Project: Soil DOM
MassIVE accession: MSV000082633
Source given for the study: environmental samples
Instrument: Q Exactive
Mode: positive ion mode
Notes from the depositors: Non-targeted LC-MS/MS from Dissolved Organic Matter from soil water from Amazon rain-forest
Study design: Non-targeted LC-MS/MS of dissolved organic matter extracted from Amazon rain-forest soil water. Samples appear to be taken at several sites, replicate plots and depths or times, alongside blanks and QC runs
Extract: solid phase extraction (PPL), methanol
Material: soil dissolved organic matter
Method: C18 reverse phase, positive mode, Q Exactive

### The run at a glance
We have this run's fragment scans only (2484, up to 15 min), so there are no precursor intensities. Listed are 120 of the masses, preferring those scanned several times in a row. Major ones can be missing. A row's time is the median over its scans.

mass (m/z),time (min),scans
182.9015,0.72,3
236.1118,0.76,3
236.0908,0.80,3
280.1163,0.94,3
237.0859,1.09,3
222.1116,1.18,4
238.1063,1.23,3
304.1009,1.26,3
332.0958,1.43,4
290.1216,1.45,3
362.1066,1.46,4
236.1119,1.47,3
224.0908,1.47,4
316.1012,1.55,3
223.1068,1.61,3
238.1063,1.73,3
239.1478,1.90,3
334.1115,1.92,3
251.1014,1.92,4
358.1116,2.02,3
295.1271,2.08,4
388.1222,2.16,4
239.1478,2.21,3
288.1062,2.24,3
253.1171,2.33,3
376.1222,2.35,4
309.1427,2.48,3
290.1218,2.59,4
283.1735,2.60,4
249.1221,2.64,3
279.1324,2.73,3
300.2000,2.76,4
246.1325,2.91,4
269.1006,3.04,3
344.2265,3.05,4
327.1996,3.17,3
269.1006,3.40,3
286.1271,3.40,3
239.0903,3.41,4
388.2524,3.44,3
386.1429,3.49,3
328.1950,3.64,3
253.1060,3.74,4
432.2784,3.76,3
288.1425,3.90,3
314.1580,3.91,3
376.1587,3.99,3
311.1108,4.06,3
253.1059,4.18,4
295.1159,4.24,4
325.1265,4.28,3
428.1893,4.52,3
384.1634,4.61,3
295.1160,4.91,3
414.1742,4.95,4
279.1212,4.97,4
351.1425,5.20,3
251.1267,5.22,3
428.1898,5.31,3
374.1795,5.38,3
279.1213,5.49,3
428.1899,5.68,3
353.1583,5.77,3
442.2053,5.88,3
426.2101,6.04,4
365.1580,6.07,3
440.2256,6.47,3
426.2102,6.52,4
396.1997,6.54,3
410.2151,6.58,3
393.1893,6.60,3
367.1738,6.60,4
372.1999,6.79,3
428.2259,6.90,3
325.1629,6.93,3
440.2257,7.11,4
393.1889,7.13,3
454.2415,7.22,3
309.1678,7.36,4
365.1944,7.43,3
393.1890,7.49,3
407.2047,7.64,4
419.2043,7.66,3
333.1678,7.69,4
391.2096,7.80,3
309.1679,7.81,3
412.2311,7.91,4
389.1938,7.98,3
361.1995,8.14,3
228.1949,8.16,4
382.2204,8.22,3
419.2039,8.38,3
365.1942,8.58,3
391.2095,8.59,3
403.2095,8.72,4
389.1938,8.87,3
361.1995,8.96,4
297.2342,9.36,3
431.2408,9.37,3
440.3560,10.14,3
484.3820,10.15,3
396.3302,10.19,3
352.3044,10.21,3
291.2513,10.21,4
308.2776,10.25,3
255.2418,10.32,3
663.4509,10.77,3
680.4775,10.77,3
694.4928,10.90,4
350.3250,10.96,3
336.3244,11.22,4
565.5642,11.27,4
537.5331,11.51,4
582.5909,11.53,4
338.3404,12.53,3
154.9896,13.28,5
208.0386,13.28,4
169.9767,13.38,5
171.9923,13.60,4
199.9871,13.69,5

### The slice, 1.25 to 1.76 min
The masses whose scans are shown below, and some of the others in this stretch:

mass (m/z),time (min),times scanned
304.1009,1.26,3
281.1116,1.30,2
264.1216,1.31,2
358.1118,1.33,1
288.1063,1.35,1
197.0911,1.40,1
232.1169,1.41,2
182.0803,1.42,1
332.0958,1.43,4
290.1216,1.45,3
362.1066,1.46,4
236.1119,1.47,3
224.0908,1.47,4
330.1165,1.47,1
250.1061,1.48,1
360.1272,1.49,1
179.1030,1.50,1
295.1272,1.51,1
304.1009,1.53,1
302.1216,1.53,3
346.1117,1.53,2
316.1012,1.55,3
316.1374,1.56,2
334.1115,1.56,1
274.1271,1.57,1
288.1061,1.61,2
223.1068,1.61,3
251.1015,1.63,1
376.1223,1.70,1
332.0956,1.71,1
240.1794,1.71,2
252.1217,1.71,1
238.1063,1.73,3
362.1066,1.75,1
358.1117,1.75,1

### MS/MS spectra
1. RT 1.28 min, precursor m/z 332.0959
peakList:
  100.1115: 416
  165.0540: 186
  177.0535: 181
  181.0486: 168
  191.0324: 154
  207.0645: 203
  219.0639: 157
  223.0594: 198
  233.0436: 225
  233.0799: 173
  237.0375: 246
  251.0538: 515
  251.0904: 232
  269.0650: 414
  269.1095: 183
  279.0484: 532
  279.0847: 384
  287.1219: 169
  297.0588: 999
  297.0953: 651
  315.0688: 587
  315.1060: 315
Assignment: Composition C13H18NO9+; not identified further.
Fragment ions:
- 165.0540 C9H9O3+ loss of C4H9NO6
- 177.0535 C10H9O3+ loss of C3H9NO6
- 181.0486 C9H9O4+ loss of C4H9NO5
- 191.0324 C10H7O4+
- 207.0645 C11H11O4+ loss of C2H7NO5
- 219.0639 C12H11O4+
- 223.0594 C11H11O5+ loss of C2H7NO4
- 233.0436 C12H9O5+
- 237.0375 C11H9O6+
- 251.0538 C12H11O6+
- 269.0650 C12H13O7+ loss of CH5NO2
- 279.0484 C13H11O7+ loss of 2 H2O + NH3
- 297.0588 C13H13O8+ loss of H2O + NH3
- 315.0688 C13H15O9+ loss of NH3

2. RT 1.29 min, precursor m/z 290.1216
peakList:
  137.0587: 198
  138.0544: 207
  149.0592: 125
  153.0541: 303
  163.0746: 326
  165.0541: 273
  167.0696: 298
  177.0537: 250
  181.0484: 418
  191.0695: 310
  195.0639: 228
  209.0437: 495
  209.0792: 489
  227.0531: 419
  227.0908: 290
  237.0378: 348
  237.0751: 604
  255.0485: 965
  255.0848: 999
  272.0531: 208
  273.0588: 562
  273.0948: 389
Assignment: Composition C12H20NO7+; not identified further.
Fragment ions:
- 137.0587 C8H9O2+ loss of C4H11NO5
- 149.0592 C9H9O2+
- 153.0541 C8H9O3+ loss of C4H11NO4
- 163.0746 C10H11O2+
- 165.0541 C9H9O3+
- 167.0696 C9H11O3+ loss of C3H9NO4
- 177.0537 C10H9O3+
- 181.0484 C9H9O4+
- 191.0695 C11H11O3+
- 195.0639 C10H11O4+
- 209.0437 C10H9O5+
- 209.0792 C11H13O4+
- 227.0908 C11H15O5+ loss of CH5NO2
- 237.0751 C12H13O5+ loss of 2 H2O + NH3
- 255.0848 C12H15O6+ loss of H2O + NH3

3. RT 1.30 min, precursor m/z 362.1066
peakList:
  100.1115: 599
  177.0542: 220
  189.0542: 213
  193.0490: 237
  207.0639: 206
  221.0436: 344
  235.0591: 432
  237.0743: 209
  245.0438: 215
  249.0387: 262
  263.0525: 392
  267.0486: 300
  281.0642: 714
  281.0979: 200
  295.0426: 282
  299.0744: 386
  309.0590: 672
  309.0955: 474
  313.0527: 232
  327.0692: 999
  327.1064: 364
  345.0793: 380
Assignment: Composition C14H20NO10+; not identified further.
Fragment ions:
- 177.0542 C10H9O3+ loss of C4H11NO7
- 189.0542 C11H9O3+
- 193.0490 C10H9O4+ loss of C4H11NO6
- 207.0639 C11H11O4+ loss of C3H9NO6
- 221.0436 C11H9O5+
- 235.0591 C12H11O5+
- 237.0743 C12H13O5+ loss of C2H7NO5
- 245.0438 C13H9O5+
- 249.0387 C12H9O6+
- 267.0486 C12H11O7+
- 281.0642 C13H13O7+
- 295.0426 C13H11O8+
- 299.0744 C13H15O8+ loss of CH5NO2
- 309.0590 C14H13O8+ loss of 2 H2O + NH3
- 327.0692 C14H15O9+ loss of H2O + NH3
- 345.0793 C14H17O10+ loss of NH3

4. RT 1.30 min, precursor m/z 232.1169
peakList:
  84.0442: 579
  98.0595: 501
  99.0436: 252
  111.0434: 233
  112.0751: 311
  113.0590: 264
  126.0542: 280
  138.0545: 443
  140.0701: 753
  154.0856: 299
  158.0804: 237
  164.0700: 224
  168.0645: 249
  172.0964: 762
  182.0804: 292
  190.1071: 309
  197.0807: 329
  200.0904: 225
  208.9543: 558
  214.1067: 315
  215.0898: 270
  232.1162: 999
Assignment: Composition C10H18NO5+; not identified further.
Fragment ions:
- 84.0442 C4H6NO+ loss of C6H12O4
- 98.0595 C5H8NO+ loss of C5H10O4
- 99.0436 C5H7O2+ loss of C5H11NO3
- 111.0434 C6H7O2+ loss of C4H11NO3
- 112.0751 C6H10NO+ loss of C4H8O4
- 113.0590 C6H9O2+ loss of C4H9NO3
- 126.0542 C6H8NO2+ loss of C4H10O3
- 138.0545 C7H8NO2+
- 140.0701 C7H10NO2+ loss of C3H8O3
- 154.0856 C8H12NO2+ loss of C2H6O3
- 158.0804 C7H12NO3+ loss of C3H6O2
- 164.0700 C9H10NO2+
- 168.0645 C8H10NO3+
- 172.0964 C8H14NO3+ loss of C2H4O2
- 182.0804 C9H12NO3+
- 190.1071 C8H16NO4+ loss of C2H2O
- 197.0807 C10H13O4+ loss of H2O + NH3
- 200.0904 C9H14NO4+ loss of CH4O
- 214.1067 C10H16NO4+ loss of H2O
- 215.0898 C10H15O5+ loss of NH3
- 232.1162 precursor

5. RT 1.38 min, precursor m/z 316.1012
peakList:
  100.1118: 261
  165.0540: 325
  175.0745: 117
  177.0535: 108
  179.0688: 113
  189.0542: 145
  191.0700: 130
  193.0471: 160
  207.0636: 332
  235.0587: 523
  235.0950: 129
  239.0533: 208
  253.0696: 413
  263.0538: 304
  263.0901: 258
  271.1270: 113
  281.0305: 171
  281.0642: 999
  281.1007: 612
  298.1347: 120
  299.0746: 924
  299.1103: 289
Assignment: Composition C13H18NO8+; not identified further.
Fragment ions:
- 165.0540 C9H9O3+ loss of C4H9NO5
- 175.0745 C11H11O2+ loss of C2H7NO6
- 177.0535 C10H9O3+ loss of C3H9NO5
- 179.0688 C10H11O3+ loss of C3H7NO5
- 189.0542 C11H9O3+
- 191.0700 C11H11O3+ loss of C2H7NO5
- 207.0636 C11H11O4+ loss of C2H7NO4
- 235.0587 C12H11O5+
- 239.0533 C11H11O6+ loss of C2H7NO2
- 253.0696 C12H13O6+ loss of CH5NO2
- 263.0538 C13H11O6+ loss of 2 H2O + NH3
- 281.0642 C13H13O7+ loss of H2O + NH3
- 299.0746 C13H15O8+ loss of NH3

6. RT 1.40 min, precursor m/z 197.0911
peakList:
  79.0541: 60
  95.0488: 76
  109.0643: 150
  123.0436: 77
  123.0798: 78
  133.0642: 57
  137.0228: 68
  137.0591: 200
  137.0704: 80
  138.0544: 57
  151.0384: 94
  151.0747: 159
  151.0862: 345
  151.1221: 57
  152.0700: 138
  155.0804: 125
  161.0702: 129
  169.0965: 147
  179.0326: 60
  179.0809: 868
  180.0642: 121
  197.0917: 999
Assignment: Composition C9H13N2O3+; not identified further.
Fragment ions:
- 79.0541 C6H7+ loss of C3H6N2O3
- 95.0488 C6H7O+ loss of C3H6N2O2
- 109.0643 C7H9O+ loss of C2H4N2O2
- 123.0436 C7H7O2+ loss of C2H6N2O
- 123.0798 C8H11O+ loss of CH2N2O2
- 137.0228 C7H5O3+ loss of C2H8N2
- 137.0591 C8H9O2+ loss of CH4N2O
- 137.0704 C7H9N2O+ loss of C2H4O2
- 138.0544 C7H8NO2+ loss of C2H5NO
- 151.0384 C8H7O3+ loss of CH6N2
- 151.0862 C8H11N2O+ loss of CH2O2
- 152.0700 C8H10NO2+ loss of CH3NO
- 155.0804 C7H11N2O2+ loss of C2H2O
- 161.0702 C9H9N2O+ loss of 2 H2O
- 169.0965 C8H13N2O2+ loss of CO
- 179.0809 C9H11N2O2+ loss of H2O
- 180.0642 C9H10NO3+ loss of NH3
- 197.0917 precursor

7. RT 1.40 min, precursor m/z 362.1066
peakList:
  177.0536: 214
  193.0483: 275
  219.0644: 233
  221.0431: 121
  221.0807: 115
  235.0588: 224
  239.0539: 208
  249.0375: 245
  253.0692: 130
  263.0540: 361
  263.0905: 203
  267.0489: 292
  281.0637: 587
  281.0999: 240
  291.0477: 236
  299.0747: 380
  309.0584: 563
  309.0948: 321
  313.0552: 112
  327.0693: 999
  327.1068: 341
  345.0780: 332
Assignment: Composition C14H20NO10+; not identified further.
Fragment ions:
- 177.0536 C10H9O3+ loss of C4H11NO7
- 193.0483 C10H9O4+ loss of C4H11NO6
- 219.0644 C12H11O4+
- 221.0431 C11H9O5+
- 221.0807 C12H13O4+ loss of C2H7NO6
- 235.0588 C12H11O5+
- 239.0539 C11H11O6+ loss of C3H9NO4
- 249.0375 C12H9O6+
- 253.0692 C12H13O6+ loss of C2H7NO4
- 263.0540 C13H11O6+
- 267.0489 C12H11O7+
- 281.0637 C13H13O7+
- 299.0747 C13H15O8+ loss of CH5NO2
- 309.0584 C14H13O8+ loss of 2 H2O + NH3
- 313.0552 C13H13O9+
- 327.0693 C14H15O9+ loss of H2O + NH3

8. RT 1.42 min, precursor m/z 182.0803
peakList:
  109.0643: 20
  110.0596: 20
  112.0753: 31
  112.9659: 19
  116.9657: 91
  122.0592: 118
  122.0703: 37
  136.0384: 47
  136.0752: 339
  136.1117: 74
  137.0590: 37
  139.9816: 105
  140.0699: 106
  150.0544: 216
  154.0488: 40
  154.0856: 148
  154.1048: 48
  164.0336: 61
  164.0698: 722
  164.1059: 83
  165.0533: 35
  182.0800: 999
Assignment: Composition C9H12NO3+; not identified further.
Fragment ions:
- 112.0753 C6H10NO+ loss of C3H2O2
- 122.0592 C7H8NO+ loss of C2H4O2
- 136.0384 C7H6NO2+ loss of C2H6O
- 136.0752 C8H10NO+ loss of CH2O2
- 137.0590 C8H9O2+ loss of CH3NO
- 140.0699 C7H10NO2+ loss of C2H2O
- 150.0544 C8H8NO2+ loss of CH4O
- 154.0488 C7H8NO3+ loss of C2H4
- 154.0856 C8H12NO2+ loss of CO
- 164.0698 C9H10NO2+ loss of H2O
- 165.0533 C9H9O3+ loss of NH3
- 182.0800 precursor

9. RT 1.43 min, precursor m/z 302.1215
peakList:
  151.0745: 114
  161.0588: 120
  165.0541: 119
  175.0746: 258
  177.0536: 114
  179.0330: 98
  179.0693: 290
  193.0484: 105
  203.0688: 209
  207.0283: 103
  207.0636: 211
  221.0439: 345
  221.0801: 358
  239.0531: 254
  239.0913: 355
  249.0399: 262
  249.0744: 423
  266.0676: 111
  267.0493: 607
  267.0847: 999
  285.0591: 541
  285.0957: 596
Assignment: C13H20NO7+; most likely C13H16O7 as [M+NH4]+. No structure assigned.
Fragment ions:
- 151.0745 C9H11O2+ loss of C4H9NO5
- 161.0588 C10H9O2+
- 165.0541 C9H9O3+ loss of C4H11NO4
- 175.0746 C11H11O2+
- 177.0536 C10H9O3+
- 179.0693 C10H11O3+ loss of C3H9NO4
- 193.0484 C10H9O4+
- 203.0688 C12H11O3+
- 207.0283 C10H7O5+
- 207.0636 C11H11O4+
- 221.0439 C11H9O5+
- 221.0801 C12H13O4+
- 239.0531 C11H11O6+
- 239.0913 C12H15O5+ loss of CH5NO2
- 249.0744 C13H13O5+ loss of 2 H2O + NH3
- 267.0847 C13H15O6+ loss of H2O + NH3
- 285.0957 C13H17O7+ loss of NH3

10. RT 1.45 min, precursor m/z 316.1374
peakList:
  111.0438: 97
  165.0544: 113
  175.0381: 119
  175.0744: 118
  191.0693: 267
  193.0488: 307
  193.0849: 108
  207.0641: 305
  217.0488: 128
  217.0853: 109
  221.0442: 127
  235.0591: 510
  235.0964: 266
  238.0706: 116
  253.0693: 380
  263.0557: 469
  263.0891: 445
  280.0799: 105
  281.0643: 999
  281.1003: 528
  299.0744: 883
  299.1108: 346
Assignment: C14H22NO7+; most likely C14H18O7 as [M+NH4]+. No structure assigned.
Fragment ions:
- 111.0438 C6H7O2+
- 165.0544 C9H9O3+ loss of C5H13NO4
- 175.0744 C11H11O2+
- 191.0693 C11H11O3+
- 193.0849 C11H13O3+ loss of C3H9NO4
- 207.0641 C11H11O4+
- 217.0488 C12H9O4+
- 217.0853 C13H13O3+
- 221.0442 C11H9O5+
- 235.0591 C12H11O5+
- 235.0964 C13H15O4+
- 238.0706 C11H12NO5+
- 253.0693 C12H13O6+
- 281.1003 C14H17O6+ loss of H2O + NH3
- 299.1108 C14H19O7+ loss of NH3

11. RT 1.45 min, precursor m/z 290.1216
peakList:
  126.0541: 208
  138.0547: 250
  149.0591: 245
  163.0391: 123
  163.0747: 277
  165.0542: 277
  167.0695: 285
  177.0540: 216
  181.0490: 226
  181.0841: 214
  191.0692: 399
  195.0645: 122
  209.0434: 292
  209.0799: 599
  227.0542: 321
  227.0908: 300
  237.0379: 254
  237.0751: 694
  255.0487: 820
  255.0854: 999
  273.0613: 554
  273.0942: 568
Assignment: Composition C12H20NO7+; not identified further.
Fragment ions:
- 149.0591 C9H9O2+
- 163.0391 C9H7O3+
- 163.0747 C10H11O2+
- 165.0542 C9H9O3+
- 167.0695 C9H11O3+ loss of C3H9NO4
- 177.0540 C10H9O3+
- 181.0490 C9H9O4+
- 191.0692 C11H11O3+
- 195.0645 C10H11O4+
- 209.0434 C10H9O5+
- 209.0799 C11H13O4+
- 227.0542 C10H11O6+
- 227.0908 C11H15O5+ loss of CH5NO2
- 237.0751 C12H13O5+ loss of 2 H2O + NH3
- 255.0854 C12H15O6+ loss of H2O + NH3

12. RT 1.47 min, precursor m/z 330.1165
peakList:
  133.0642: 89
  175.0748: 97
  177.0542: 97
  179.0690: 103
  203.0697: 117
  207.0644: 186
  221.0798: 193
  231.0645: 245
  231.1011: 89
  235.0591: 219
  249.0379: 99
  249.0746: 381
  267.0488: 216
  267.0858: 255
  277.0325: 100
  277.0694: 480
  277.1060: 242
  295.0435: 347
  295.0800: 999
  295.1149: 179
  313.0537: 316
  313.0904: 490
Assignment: C14H20NO8+; most likely C14H16O8 as [M+NH4]+. No structure assigned.
Fragment ions:
- 133.0642 C9H9O+ loss of C5H11NO7
- 175.0748 C11H11O2+ loss of C3H9NO6
- 177.0542 C10H9O3+ loss of C4H11NO5
- 179.0690 C10H11O3+ loss of C4H9NO5
- 203.0697 C12H11O3+
- 207.0644 C11H11O4+ loss of C3H9NO4
- 221.0798 C12H13O4+ loss of C2H7NO4
- 231.0645 C13H11O4+
- 235.0591 C12H11O5+
- 249.0379 C12H9O6+
- 249.0746 C13H13O5+
- 267.0488 C12H11O7+
- 267.0858 C13H15O6+ loss of CH5NO2
- 277.0694 C14H13O6+ loss of 2 H2O + NH3
- 295.0800 C14H15O7+ loss of H2O + NH3
- 313.0904 C14H17O8+ loss of NH3

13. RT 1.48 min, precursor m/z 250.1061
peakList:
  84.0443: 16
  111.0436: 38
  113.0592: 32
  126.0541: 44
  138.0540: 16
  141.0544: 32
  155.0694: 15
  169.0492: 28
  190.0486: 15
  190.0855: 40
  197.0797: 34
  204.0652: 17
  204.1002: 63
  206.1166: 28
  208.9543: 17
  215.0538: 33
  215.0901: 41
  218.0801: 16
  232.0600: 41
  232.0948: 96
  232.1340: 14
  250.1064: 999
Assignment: Composition C13H16NO4+; not identified further.
Fragment ions:
- 84.0443 C4H6NO+ loss of C9H10O3
- 111.0436 C6H7O2+ loss of C7H9NO2
- 113.0592 C6H9O2+ loss of C7H7NO2
- 126.0541 C6H8NO2+ loss of C7H8O2
- 138.0540 C7H8NO2+ loss of C6H8O2
- 141.0544 C7H9O3+ loss of C6H7NO
- 155.0694 C8H11O3+ loss of C5H5NO
- 169.0492 C8H9O4+ loss of C5H7N
- 190.0486 C10H8NO3+ loss of C3H8O
- 190.0855 C11H12NO2+ loss of C2H4O2
- 197.0797 C10H13O4+ loss of C3H3N
- 204.0652 C11H10NO3+ loss of C2H6O
- 204.1002 C12H14NO2+ loss of CH2O2
- 206.1166 C12H16NO2+ loss of CO2
- 218.0801 C12H12NO3+ loss of CH4O
- 250.1064 precursor

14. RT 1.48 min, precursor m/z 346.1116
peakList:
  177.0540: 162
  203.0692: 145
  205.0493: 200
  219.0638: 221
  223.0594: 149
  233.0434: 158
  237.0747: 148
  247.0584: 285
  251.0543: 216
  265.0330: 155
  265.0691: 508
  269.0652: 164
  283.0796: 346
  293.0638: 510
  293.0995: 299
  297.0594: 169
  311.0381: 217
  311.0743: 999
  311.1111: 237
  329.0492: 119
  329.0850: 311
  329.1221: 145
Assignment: Composition C14H20NO9+; not identified further.
Fragment ions:
- 177.0540 C10H9O3+ loss of C4H11NO6
- 203.0692 C12H11O3+
- 205.0493 C11H9O4+
- 219.0638 C12H11O4+
- 223.0594 C11H11O5+ loss of C3H9NO4
- 233.0434 C12H9O5+
- 237.0747 C12H13O5+ loss of C2H7NO4
- 247.0584 C13H11O5+
- 251.0543 C12H11O6+
- 265.0330 C12H9O7+
- 265.0691 C13H13O6+
- 269.0652 C12H13O7+ loss of C2H7NO2
- 283.0796 C13H15O7+ loss of CH5NO2
- 293.0638 C14H13O7+ loss of 2 H2O + NH3
- 297.0594 C13H13O8+
- 311.0743 C14H15O8+ loss of H2O + NH3
- 329.0850 C14H17O9+ loss of NH3

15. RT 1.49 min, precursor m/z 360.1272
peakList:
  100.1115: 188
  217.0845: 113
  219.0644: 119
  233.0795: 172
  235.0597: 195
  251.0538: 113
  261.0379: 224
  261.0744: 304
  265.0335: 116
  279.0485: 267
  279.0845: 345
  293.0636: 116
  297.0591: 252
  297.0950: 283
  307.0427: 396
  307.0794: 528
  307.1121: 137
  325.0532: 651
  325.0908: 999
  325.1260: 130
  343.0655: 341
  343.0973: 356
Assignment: C15H22NO9+; most likely C15H18O9 as [M+NH4]+. No structure assigned.
Fragment ions:
- 217.0845 C13H13O3+
- 219.0644 C12H11O4+
- 233.0795 C13H13O4+
- 235.0597 C12H11O5+
- 251.0538 C12H11O6+
- 261.0379 C13H9O6+
- 261.0744 C14H13O5+
- 265.0335 C12H9O7+
- 279.0485 C13H11O7+
- 279.0845 C14H15O6+
- 293.0636 C14H13O7+
- 297.0591 C13H13O8+
- 297.0950 C14H17O7+ loss of CH5NO2
- 307.0794 C15H15O7+ loss of 2 H2O + NH3
- 325.0908 C15H17O8+ loss of H2O + NH3

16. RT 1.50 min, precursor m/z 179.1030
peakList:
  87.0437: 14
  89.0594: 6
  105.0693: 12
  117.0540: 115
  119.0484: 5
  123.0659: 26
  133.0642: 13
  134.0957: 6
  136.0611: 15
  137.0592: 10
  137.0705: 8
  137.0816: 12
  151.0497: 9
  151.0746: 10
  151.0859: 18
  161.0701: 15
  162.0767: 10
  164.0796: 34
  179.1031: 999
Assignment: Small ions: 162.0767 C7H8N5+, 151.0859 C8H11N2O+, 137.0816 C6H9N4+, 137.0705 C7H9N2O+, 136.0611 C5H6N5+, 123.0659 C5H7N4+, 117.0540 C5H9O3+, 105.0693 C8H9+, 87.0437 C4H7O2+. Formula: undetermined. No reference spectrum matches.

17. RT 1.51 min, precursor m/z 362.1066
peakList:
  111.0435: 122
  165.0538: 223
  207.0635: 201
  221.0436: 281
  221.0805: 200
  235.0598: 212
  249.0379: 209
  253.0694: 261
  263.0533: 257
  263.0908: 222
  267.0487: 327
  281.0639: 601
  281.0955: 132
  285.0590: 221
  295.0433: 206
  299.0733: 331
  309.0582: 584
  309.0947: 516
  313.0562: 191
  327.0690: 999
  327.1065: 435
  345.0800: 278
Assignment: C14H20NO10+; most likely C14H16O10 as [M+NH4]+. No structure assigned.
Fragment ions:
- 111.0435 C6H7O2+
- 165.0538 C9H9O3+ loss of C5H11NO7
- 207.0635 C11H11O4+ loss of C3H9NO6
- 221.0436 C11H9O5+
- 221.0805 C12H13O4+ loss of C2H7NO6
- 235.0598 C12H11O5+
- 249.0379 C12H9O6+
- 253.0694 C12H13O6+ loss of C2H7NO4
- 263.0533 C13H11O6+
- 267.0487 C12H11O7+
- 281.0639 C13H13O7+
- 285.0590 C12H13O8+ loss of C2H7NO2
- 295.0433 C13H11O8+
- 327.0690 C14H15O9+ loss of H2O + NH3
- 345.0800 C14H17O10+ loss of NH3

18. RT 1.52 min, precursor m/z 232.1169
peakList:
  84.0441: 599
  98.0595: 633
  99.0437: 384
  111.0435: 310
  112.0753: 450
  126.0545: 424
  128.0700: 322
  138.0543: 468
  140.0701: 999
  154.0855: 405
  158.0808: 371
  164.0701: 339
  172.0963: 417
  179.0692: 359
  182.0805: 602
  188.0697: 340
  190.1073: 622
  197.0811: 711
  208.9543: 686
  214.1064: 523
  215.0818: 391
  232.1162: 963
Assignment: Composition C10H18NO5+; not identified further.
Fragment ions:
- 84.0441 C4H6NO+ loss of C6H12O4
- 98.0595 C5H8NO+ loss of C5H10O4
- 99.0437 C5H7O2+ loss of C5H11NO3
- 111.0435 C6H7O2+ loss of C4H11NO3
- 112.0753 C6H10NO+ loss of C4H8O4
- 126.0545 C6H8NO2+ loss of C4H10O3
- 128.0700 C6H10NO2+ loss of C4H8O3
- 138.0543 C7H8NO2+
- 140.0701 C7H10NO2+ loss of C3H8O3
- 154.0855 C8H12NO2+ loss of C2H6O3
- 158.0808 C7H12NO3+ loss of C3H6O2
- 164.0701 C9H10NO2+
- 172.0963 C8H14NO3+ loss of C2H4O2
- 179.0692 C10H11O3+ loss of 2 H2O + NH3
- 182.0805 C9H12NO3+
- 190.1073 C8H16NO4+ loss of C2H2O
- 214.1064 C10H16NO4+ loss of H2O
- 232.1162 precursor

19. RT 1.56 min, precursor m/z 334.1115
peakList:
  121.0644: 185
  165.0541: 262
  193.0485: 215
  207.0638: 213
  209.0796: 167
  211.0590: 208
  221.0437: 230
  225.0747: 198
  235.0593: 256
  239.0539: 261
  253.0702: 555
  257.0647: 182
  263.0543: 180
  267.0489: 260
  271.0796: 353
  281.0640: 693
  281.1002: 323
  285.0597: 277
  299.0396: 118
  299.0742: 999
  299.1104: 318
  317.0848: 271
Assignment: C13H20NO9+; most likely C13H16O9 as [M+NH4]+. No structure assigned.
Fragment ions:
- 121.0644 C8H9O+
- 165.0541 C9H9O3+ loss of C4H11NO6
- 193.0485 C10H9O4+
- 207.0638 C11H11O4+
- 209.0796 C11H13O4+ loss of C2H7NO5
- 211.0590 C10H11O5+ loss of C3H9NO4
- 221.0437 C11H9O5+
- 225.0747 C11H13O5+ loss of C2H7NO4
- 235.0593 C12H11O5+
- 239.0539 C11H11O6+
- 253.0702 C12H13O6+
- 257.0647 C11H13O7+ loss of C2H7NO2
- 263.0543 C13H11O6+
- 267.0489 C12H11O7+
- 271.0796 C12H15O7+ loss of CH5NO2
- 281.0640 C13H13O7+ loss of 2 H2O + NH3
- 285.0597 C12H13O8+
- 299.0742 C13H15O8+ loss of H2O + NH3
- 317.0848 C13H17O9+ loss of NH3

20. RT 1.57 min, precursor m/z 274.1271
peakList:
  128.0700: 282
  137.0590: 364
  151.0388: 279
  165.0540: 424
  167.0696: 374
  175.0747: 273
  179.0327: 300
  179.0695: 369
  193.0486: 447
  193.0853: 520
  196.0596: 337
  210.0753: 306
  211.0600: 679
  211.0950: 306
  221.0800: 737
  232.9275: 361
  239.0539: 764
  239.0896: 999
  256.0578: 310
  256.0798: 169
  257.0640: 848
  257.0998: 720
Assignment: Composition C12H20NO6+; not identified further.
Fragment ions:
- 137.0590 C8H9O2+ loss of C4H11NO4
- 165.0540 C9H9O3+
- 167.0696 C9H11O3+ loss of C3H9NO3
- 175.0747 C11H11O2+
- 179.0327 C9H7O4+
- 179.0695 C10H11O3+
- 193.0486 C10H9O4+
- 193.0853 C11H13O3+
- 196.0596 C9H10NO4+
- 210.0753 C10H12NO4+
- 211.0600 C10H11O5+
- 211.0950 C11H15O4+ loss of CH5NO2
- 221.0800 C12H13O4+ loss of 2 H2O + NH3
- 239.0896 C12H15O5+ loss of H2O + NH3

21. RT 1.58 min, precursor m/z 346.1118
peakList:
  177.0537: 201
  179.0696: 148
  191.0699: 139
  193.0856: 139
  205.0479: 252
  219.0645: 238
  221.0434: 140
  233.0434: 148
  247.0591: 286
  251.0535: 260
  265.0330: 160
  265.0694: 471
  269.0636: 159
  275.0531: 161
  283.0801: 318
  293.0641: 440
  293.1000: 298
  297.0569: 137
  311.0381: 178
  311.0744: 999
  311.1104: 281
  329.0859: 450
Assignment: C14H20NO9+; most likely C14H16O9 as [M+NH4]+. No structure assigned.
Fragment ions:
- 177.0537 C10H9O3+ loss of C4H11NO6
- 179.0696 C10H11O3+ loss of C4H9NO6
- 191.0699 C11H11O3+ loss of C3H9NO6
- 193.0856 C11H13O3+ loss of C3H7NO6
- 205.0479 C11H9O4+
- 219.0645 C12H11O4+
- 221.0434 C11H9O5+
- 233.0434 C12H9O5+
- 247.0591 C13H11O5+
- 251.0535 C12H11O6+
- 265.0330 C12H9O7+
- 265.0694 C13H13O6+
- 269.0636 C12H13O7+ loss of C2H7NO2
- 275.0531 C14H11O6+
- 283.0801 C13H15O7+ loss of CH5NO2
- 293.0641 C14H13O7+ loss of 2 H2O + NH3
- 311.0744 C14H15O8+ loss of H2O + NH3
- 329.0859 C14H17O9+ loss of NH3

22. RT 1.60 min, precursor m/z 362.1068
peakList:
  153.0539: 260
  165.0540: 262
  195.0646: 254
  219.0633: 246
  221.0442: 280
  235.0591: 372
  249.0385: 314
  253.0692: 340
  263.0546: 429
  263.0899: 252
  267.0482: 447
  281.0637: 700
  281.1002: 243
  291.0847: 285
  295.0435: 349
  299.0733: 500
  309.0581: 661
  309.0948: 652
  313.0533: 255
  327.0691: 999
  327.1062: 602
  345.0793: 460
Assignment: C14H20NO10+; most likely C14H16O10 as [M+NH4]+. No structure assigned.
Fragment ions:
- 153.0539 C8H9O3+
- 165.0540 C9H9O3+ loss of C5H11NO7
- 195.0646 C10H11O4+ loss of C4H9NO6
- 219.0633 C12H11O4+
- 221.0442 C11H9O5+
- 235.0591 C12H11O5+
- 249.0385 C12H9O6+
- 253.0692 C12H13O6+ loss of C2H7NO4
- 263.0546 C13H11O6+
- 267.0482 C12H11O7+
- 281.0637 C13H13O7+
- 295.0435 C13H11O8+
- 313.0533 C13H13O9+
- 327.0691 C14H15O9+ loss of H2O + NH3
- 345.0793 C14H17O10+ loss of NH3

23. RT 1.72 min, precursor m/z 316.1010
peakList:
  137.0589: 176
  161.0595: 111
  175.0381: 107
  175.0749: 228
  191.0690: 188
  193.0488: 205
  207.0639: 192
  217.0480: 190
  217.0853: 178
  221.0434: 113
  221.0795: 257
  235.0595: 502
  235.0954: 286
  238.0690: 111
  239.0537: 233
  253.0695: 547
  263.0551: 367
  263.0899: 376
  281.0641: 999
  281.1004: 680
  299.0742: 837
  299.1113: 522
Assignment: C13H18NO8+; most likely C13H14O8 as [M+NH4]+. No structure assigned.
Fragment ions:
- 137.0589 C8H9O2+ loss of C5H9NO6
- 161.0595 C10H9O2+ loss of C3H9NO6
- 175.0381 C10H7O3+
- 175.0749 C11H11O2+ loss of C2H7NO6
- 191.0690 C11H11O3+ loss of C2H7NO5
- 193.0488 C10H9O4+ loss of C3H9NO4
- 207.0639 C11H11O4+ loss of C2H7NO4
- 217.0480 C12H9O4+
- 221.0434 C11H9O5+
- 221.0795 C12H13O4+ loss of CH5NO4
- 235.0595 C12H11O5+
- 239.0537 C11H11O6+ loss of C2H7NO2
- 253.0695 C12H13O6+ loss of CH5NO2
- 281.0641 C13H13O7+ loss of H2O + NH3
- 299.0742 C13H15O8+ loss of NH3

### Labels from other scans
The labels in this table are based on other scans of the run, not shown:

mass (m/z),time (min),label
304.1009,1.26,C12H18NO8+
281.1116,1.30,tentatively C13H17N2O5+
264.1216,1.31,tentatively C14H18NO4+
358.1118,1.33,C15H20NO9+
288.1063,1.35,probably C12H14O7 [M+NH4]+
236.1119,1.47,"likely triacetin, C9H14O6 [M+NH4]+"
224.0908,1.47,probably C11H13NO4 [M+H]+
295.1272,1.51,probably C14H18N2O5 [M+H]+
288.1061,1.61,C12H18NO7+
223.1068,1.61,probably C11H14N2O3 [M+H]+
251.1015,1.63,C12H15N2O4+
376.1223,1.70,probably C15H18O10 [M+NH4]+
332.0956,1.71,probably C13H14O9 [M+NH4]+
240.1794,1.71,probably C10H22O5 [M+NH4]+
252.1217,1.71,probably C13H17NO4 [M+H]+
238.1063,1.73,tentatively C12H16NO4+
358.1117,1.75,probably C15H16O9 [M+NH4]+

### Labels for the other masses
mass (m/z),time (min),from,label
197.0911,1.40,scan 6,C9H13N2O3+
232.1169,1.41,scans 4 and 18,C10H18NO5+
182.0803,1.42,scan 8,C9H12NO3+
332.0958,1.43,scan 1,C13H18NO9+
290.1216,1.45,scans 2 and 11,C12H20NO7+
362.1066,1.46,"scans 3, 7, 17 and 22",probably C14H16O10 [M+NH4]+
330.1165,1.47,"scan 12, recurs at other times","probably C14H16O8 [M+NH4]+ (perhaps background, or a peak's tail)"
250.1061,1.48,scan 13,C13H16NO4+
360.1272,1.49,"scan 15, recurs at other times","probably C15H18O9 [M+NH4]+ (perhaps background, or a peak's tail)"
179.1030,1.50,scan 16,unlabelled
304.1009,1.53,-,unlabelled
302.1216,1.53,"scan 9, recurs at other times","probably C13H16O7 [M+NH4]+ (perhaps background, or a peak's tail)"
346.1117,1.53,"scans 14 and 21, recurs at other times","probably C14H16O9 [M+NH4]+ (perhaps background, or a peak's tail)"
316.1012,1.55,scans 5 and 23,probably C13H14O8 [M+NH4]+
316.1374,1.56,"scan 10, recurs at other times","probably C14H18O7 [M+NH4]+ (perhaps background, or a peak's tail)"
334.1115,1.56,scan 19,probably C13H16O9 [M+NH4]+
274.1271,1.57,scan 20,C12H20NO6+
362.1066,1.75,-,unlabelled